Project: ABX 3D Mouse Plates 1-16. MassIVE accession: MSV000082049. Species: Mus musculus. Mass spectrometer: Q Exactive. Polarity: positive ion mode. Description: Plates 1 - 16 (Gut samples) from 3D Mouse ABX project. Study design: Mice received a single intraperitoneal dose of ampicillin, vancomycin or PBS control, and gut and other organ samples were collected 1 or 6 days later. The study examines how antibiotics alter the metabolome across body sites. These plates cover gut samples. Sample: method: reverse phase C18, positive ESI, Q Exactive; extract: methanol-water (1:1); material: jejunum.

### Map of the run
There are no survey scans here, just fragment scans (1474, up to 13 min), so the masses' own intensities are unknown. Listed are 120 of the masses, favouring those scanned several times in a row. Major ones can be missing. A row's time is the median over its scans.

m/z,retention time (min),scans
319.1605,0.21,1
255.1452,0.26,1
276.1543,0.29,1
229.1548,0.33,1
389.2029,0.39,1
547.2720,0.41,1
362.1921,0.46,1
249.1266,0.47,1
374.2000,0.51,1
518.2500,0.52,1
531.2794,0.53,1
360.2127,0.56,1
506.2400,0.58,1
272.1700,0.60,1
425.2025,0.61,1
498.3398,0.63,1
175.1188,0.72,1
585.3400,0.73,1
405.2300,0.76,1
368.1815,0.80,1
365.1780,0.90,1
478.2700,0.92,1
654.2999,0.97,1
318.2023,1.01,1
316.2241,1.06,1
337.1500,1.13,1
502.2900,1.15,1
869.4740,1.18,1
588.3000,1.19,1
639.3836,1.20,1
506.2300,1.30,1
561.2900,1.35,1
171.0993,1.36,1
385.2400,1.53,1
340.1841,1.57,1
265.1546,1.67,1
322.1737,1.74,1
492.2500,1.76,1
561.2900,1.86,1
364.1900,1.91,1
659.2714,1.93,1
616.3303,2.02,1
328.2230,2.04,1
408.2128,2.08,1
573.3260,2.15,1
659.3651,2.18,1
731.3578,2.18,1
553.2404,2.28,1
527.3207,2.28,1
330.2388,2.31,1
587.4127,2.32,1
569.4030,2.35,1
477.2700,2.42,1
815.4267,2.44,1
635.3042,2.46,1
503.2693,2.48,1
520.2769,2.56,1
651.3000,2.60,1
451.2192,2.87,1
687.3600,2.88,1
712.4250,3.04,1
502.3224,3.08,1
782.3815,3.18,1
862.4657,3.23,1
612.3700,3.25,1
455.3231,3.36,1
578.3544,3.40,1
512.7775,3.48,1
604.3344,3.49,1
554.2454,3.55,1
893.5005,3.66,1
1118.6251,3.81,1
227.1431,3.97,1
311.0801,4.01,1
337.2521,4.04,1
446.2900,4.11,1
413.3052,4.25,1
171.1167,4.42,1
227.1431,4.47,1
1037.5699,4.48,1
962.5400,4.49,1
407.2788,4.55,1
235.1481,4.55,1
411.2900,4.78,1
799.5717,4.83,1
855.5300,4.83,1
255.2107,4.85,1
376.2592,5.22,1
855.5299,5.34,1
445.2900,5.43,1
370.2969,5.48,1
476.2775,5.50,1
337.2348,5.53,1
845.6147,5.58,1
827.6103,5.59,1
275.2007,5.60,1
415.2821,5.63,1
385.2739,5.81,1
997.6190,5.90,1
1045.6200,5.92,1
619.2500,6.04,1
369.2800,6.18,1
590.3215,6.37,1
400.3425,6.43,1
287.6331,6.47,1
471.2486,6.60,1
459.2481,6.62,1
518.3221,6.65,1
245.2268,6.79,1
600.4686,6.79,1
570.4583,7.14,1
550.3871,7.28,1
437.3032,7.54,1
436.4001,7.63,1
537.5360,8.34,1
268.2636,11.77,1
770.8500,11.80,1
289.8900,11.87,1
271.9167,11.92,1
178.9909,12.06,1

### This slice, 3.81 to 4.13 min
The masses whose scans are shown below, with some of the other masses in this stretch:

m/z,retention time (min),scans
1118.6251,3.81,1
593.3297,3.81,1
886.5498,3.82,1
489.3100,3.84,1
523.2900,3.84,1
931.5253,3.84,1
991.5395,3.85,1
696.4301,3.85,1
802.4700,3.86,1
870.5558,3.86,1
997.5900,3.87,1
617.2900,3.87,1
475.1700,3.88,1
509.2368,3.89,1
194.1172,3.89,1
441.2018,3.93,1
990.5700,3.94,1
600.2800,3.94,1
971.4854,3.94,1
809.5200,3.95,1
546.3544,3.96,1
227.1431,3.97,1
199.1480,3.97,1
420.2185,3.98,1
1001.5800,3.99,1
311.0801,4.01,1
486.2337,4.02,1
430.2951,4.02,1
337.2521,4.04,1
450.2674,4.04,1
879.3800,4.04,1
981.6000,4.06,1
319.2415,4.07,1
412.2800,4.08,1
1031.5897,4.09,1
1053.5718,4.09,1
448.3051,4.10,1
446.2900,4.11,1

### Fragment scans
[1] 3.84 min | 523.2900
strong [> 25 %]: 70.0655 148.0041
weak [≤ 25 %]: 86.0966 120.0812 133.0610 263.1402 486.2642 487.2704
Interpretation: Ion formula probably C29H39N4O5+. A better scan would help confirm this.
Peak assignments: m/z 70.0655 C4H8N+; m/z 86.0966 C5H12N+; m/z 120.0812 C8H10N+; m/z 133.0610 C4H9N2O3+; m/z 263.1402 C14H19N2O3+; m/z 486.2642 C29H34N4O3+•; m/z 487.2704 C29H35N4O3+

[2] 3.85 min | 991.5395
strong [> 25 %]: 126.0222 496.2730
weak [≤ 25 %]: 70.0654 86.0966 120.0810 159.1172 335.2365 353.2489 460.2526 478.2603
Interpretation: Ion formula probably C52H83N2O12S2+.
Peak assignments: m/z 70.0654 C4H8N+; m/z 86.0966 C5H12N+; m/z 120.0810 C8H10N+; m/z 126.0222 C2H8NO3S+; m/z 159.1172 C12H15+; m/z 353.2489 C24H33O2+; m/z 460.2526 C26H38NO4S+; m/z 496.2730 C26H42NO6S+

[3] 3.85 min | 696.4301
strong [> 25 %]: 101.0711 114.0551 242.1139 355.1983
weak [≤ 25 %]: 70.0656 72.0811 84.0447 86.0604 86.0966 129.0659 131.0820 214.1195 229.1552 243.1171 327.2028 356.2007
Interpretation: Ion formula probably C33H58N7O9+.
Peak assignments: m/z 70.0656 C4H8N+; m/z 72.0811 C4H10N+; m/z 84.0447 C4H6NO+; m/z 86.0604 C4H8NO+; m/z 86.0966 C5H12N+; m/z 101.0711 C4H9N2O+; m/z 114.0551 C5H8NO2+; m/z 129.0659 C5H9N2O2+; m/z 131.0820 C5H11N2O2+; m/z 214.1195 C9H16N3O3+; m/z 229.1552 C11H21N2O3+; m/z 242.1139 C10H16N3O4+; m/z 355.1983 C16H27N4O5+

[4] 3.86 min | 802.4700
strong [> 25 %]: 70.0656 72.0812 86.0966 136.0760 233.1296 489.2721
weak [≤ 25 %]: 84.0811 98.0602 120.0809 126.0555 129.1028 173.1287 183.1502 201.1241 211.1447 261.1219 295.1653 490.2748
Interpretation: Ion formula probably C40H64N7O10+.
Peak assignments: m/z 70.0656 C4H8N+; m/z 72.0812 C4H10N+; m/z 84.0811 C5H10N+; m/z 86.0966 C5H12N+; m/z 98.0602 C5H8NO+; m/z 120.0809 C8H10N+; m/z 126.0555 C6H8NO2+; m/z 136.0760 C8H10NO+; m/z 173.1287 C8H17N2O2+; m/z 183.1502 C10H19N2O+; m/z 201.1241 C9H17N2O3+; m/z 211.1447 C11H19N2O2+; m/z 233.1296 C13H17N2O2+; m/z 295.1653 C15H23N2O4+; m/z 489.2721 C25H37N4O6+

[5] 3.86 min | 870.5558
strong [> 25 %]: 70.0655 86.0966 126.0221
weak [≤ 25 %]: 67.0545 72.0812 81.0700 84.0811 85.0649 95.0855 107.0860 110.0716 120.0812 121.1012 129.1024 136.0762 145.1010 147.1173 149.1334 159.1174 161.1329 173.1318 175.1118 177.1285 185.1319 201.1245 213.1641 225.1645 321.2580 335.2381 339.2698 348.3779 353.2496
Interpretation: Small ions: 161.1329 C12H17+, 159.1174 C12H15+, 147.1173 C11H15+, 136.0762 C8H10NO+, 121.1012 C9H13+, 120.0812 C8H10N+, 110.0716 C5H8N3+, 107.0860 C8H11+, 95.0855 C7H11+, 86.0966 C5H12N+, 85.0649 C5H9O+, 84.0811 C5H10N+, 81.0700 C6H9+, 72.0812 C4H10N+, 70.0655 C4H8N+. No formula scored well. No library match.

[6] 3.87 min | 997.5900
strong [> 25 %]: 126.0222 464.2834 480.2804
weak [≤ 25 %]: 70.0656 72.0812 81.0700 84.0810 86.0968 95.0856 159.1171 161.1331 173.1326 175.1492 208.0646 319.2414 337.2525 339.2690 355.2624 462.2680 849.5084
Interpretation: Small ions: 161.1331 C12H17+, 159.1171 C12H15+, 86.0968 C5H12N+, 84.0810 C5H10N+, 81.0700 C6H9+, 72.0812 C4H10N+, 70.0656 C4H8N+. No formula scored well. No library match.

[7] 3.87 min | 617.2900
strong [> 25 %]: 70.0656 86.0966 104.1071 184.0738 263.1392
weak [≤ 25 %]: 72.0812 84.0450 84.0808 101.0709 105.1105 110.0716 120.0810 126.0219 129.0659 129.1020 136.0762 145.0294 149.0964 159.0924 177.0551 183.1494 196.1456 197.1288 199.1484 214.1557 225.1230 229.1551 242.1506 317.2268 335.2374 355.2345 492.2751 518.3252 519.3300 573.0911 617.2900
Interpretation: Small ions: 159.0924 C10H11N2+, 136.0762 C8H10NO+, 120.0810 C8H10N+, 110.0716 C5H8N3+, 104.1071 C5H14NO+, 101.0709 C4H9N2O+, 86.0966 C5H12N+, 84.0808 C5H10N+, 72.0812 C4H10N+, 70.0656 C4H8N+. No formula scored well. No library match.

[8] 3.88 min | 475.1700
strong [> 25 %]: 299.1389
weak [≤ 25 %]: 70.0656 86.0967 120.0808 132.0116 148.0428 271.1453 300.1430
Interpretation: Mass differences fit C6H8O6 to 299.1389. Small ions: 86.0967 C5H12N+, 70.0656 C4H8N+. No formula scored well. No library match.

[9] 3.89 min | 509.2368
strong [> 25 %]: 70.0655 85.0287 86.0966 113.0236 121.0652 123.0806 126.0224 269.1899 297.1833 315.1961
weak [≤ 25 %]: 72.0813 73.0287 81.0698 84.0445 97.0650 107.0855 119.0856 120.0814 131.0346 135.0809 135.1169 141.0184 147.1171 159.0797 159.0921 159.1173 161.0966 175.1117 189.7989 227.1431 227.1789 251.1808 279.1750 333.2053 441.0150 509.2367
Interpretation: Small ions: 159.1173 C12H15+, 159.0921 C10H11N2+, 147.1171 C11H15+, 141.0184 C6H5O4+, 135.1169 C10H15+, 135.0809 C9H11O+, 123.0806 C8H11O+, 121.0652 C8H9O+, 120.0814 C8H10N+, 119.0856 C9H11+, 113.0236 C5H5O3+, 107.0855 C8H11+, 97.0650 C6H9O+, 86.0966 C5H12N+, 85.0287 C4H5O2+, 84.0445 C4H6NO+, 81.0698 C6H9+, 73.0287 C3H5O2+, 72.0813 C4H10N+, 70.0655 C4H8N+. No formula scored well. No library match.

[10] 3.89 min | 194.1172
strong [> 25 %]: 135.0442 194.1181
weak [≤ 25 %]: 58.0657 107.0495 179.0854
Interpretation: [M]+ of C11H16NO2; best candidate, uncertain: (4-carboxyphenyl)methyl-trimethylazanium, C[N+](C)(C)Cc1ccc(C(=O)O)cc1.
Candidates for C11H16NO2 [M]+, with the chance of each: (4-carboxyphenyl)methyl-trimethylazanium, C[N+](C)(C)Cc1ccc(C(=O)O)cc1: 0.58; (3-carboxyphenyl)methyl-trimethylazanium, C[N+](C)(C)Cc1cccc(C(=O)O)c1: 0.06; other: 0.36
Peak assignments: m/z 58.0657 C3H8N+; m/z 107.0495 C7H7O+; m/z 135.0442 C8H7O2+; m/z 194.1181 C11H16NO2+ precursor

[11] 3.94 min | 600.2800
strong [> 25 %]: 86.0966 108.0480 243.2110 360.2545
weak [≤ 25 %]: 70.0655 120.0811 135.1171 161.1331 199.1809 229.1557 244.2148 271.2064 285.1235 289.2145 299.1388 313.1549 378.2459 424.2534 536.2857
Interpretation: Small ions: 161.1331 C12H17+, 135.1171 C10H15+, 120.0811 C8H10N+, 86.0966 C5H12N+, 70.0655 C4H8N+. No formula scored well. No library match.

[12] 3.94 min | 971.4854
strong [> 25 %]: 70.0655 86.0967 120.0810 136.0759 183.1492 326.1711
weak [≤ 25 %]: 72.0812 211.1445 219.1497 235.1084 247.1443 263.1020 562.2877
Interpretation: Likely formula C50H66N8O12 ([M+H]+, ion C50H67N8O12+).
Peak assignments: m/z 70.0655 C4H8N+; m/z 72.0812 C4H10N+; m/z 86.0967 C5H12N+; m/z 120.0810 C8H10N+; m/z 136.0759 C8H10NO+; m/z 183.1492 C10H19N2O+; m/z 211.1445 C11H19N2O2+; m/z 219.1497 C13H19N2O+; m/z 235.1084 C12H15N2O3+; m/z 247.1443 C14H19N2O2+; m/z 263.1020 C13H15N2O4+; m/z 326.1711 C15H24N3O5+

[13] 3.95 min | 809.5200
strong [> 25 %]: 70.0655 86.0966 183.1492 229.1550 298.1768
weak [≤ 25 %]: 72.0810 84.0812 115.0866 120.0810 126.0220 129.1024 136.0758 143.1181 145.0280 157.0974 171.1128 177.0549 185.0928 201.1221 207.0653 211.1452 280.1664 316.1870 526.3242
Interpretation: Small ions: 171.1128 C8H15N2O2+, 157.0974 C7H13N2O2+, 143.1181 C7H15N2O+, 136.0758 C8H10NO+, 120.0810 C8H10N+, 86.0966 C5H12N+, 84.0812 C5H10N+, 72.0810 C4H10N+, 70.0655 C4H8N+. No formula scored well. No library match.

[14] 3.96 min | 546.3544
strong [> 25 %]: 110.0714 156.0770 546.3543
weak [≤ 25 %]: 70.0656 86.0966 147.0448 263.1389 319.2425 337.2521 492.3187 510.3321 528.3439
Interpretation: Likely formula C30H47N3O6 ([M+H]+, ion C30H48N3O6+). Likely class: Steroids and steroid derivatives.
Candidates for C30H47N3O6 [M+H]+, with the chance of each: His-CA, CC(CCC(=O)NC(Cc1cnc[nH]1)C(=O)O)C1CCC2C3C(O)CC4CC(O)CCC4(C)C3CC(O)C12C: 0.14; His-bMCA, CC(CCC(=O)NC(Cc1cnc[nH]1)C(=O)O)C1CCC2C3C(O)C(O)C4CC(O)CCC4(C)C3CCC12C (in silico): 0.08; other: 0.78
Peak assignments: m/z 70.0656 C4H8N+; m/z 86.0966 C5H12N+; m/z 110.0714 C5H8N3+; m/z 147.0448 C9H7O2+; m/z 156.0770 C6H10N3O2+; m/z 263.1389 C14H19N2O3+; m/z 319.2425 C24H31+; m/z 337.2521 C24H33O+; m/z 510.3321 C30H44N3O4+; m/z 528.3439 C30H46N3O5+; m/z 546.3543 C30H48N3O6+ precursor

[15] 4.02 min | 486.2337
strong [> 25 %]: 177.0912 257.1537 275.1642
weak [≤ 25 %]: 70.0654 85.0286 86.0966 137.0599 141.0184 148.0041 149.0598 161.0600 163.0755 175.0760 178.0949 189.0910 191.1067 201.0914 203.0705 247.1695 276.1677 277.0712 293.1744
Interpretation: Likely formula C23H32O10 ([M+NH4]+, ion C23H36NO10+).
Peak assignments: m/z 85.0286 C4H5O2+; m/z 137.0599 C8H9O2+; m/z 141.0184 C6H5O4+; m/z 149.0598 C9H9O2+; m/z 161.0600 C10H9O2+; m/z 163.0755 C10H11O2+; m/z 175.0760 C11H11O2+; m/z 177.0912 C11H13O2+; m/z 189.0910 C12H13O2+; m/z 191.1067 C12H15O2+; m/z 201.0914 C13H13O2+; m/z 203.0705 C12H11O3+; m/z 247.1695 C16H23O2+; m/z 257.1537 C17H21O2+; m/z 275.1642 C17H23O3+; m/z 293.1744 C17H25O4+

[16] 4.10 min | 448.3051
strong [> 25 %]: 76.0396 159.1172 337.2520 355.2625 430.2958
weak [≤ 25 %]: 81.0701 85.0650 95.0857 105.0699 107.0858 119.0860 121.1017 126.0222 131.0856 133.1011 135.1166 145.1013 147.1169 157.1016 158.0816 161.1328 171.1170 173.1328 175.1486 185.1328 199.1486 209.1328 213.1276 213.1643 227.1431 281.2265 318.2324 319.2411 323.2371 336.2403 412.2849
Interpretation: The ion is C26H42NO5+. Likely class: Steroids and steroid derivatives.
Peak assignments: m/z 76.0396 C2H6NO2+; m/z 81.0701 C6H9+; m/z 85.0650 C5H9O+; m/z 95.0857 C7H11+; m/z 105.0699 C8H9+; m/z 107.0858 C8H11+; m/z 119.0860 C9H11+; m/z 121.1017 C9H13+; m/z 131.0856 C10H11+; m/z 133.1011 C10H13+; m/z 135.1166 C10H15+; m/z 145.1013 C11H13+; m/z 147.1169 C11H15+; m/z 157.1016 C12H13+; m/z 158.0816 C7H12NO3+; m/z 159.1172 C12H15+; m/z 161.1328 C12H17+; m/z 171.1170 C13H15+; m/z 173.1328 C13H17+; m/z 175.1486 C13H19+; m/z 185.1328 C14H17+; m/z 199.1486 C15H19+; m/z 209.1328 C16H17+; m/z 213.1276 C15H17O+; m/z 213.1643 C16H21+; m/z 227.1431 C16H19O+; m/z 281.2265 C21H29+; m/z 319.2411 C24H31+; m/z 323.2371 C23H31O+; m/z 337.2520 C24H33O+; m/z 355.2625 C24H35O2+; m/z 412.2849 C26H38NO3+; m/z 430.2958 C26H40NO4+

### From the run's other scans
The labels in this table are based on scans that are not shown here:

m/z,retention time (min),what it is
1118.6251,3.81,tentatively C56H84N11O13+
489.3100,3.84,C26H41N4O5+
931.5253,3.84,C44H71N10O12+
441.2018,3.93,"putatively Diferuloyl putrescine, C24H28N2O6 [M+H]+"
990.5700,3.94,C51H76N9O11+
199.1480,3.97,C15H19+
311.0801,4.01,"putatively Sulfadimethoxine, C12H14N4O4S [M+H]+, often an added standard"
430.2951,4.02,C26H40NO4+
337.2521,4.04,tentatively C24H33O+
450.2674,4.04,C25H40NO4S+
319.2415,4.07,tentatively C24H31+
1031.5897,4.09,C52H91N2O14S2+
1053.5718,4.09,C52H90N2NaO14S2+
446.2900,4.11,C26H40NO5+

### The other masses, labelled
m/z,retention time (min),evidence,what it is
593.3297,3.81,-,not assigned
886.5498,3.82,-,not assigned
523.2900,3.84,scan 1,tentatively C29H39N4O5+
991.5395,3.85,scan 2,tentatively C52H83N2O12S2+
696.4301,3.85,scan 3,tentatively C33H58N7O9+
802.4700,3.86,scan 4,tentatively C40H64N7O10+
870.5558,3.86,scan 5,not assigned
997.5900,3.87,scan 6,not assigned
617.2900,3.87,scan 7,not assigned
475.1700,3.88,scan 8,not assigned
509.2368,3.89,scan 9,not assigned
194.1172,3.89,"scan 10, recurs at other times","tentatively (4-carboxyphenyl)methyl-trimethylazanium, C11H16NO2 [M]+, usually a lab contaminant (perhaps background, or a peak's tail)"
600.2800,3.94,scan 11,not assigned
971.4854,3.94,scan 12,probably C50H66N8O12 [M+H]+
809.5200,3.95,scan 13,not assigned
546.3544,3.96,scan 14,probably C30H47N3O6 [M+H]+
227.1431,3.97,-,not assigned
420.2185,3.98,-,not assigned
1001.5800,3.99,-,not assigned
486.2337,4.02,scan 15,probably C23H32O10 [M+NH4]+
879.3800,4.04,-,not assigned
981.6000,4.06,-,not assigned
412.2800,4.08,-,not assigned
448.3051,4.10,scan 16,C26H42NO5+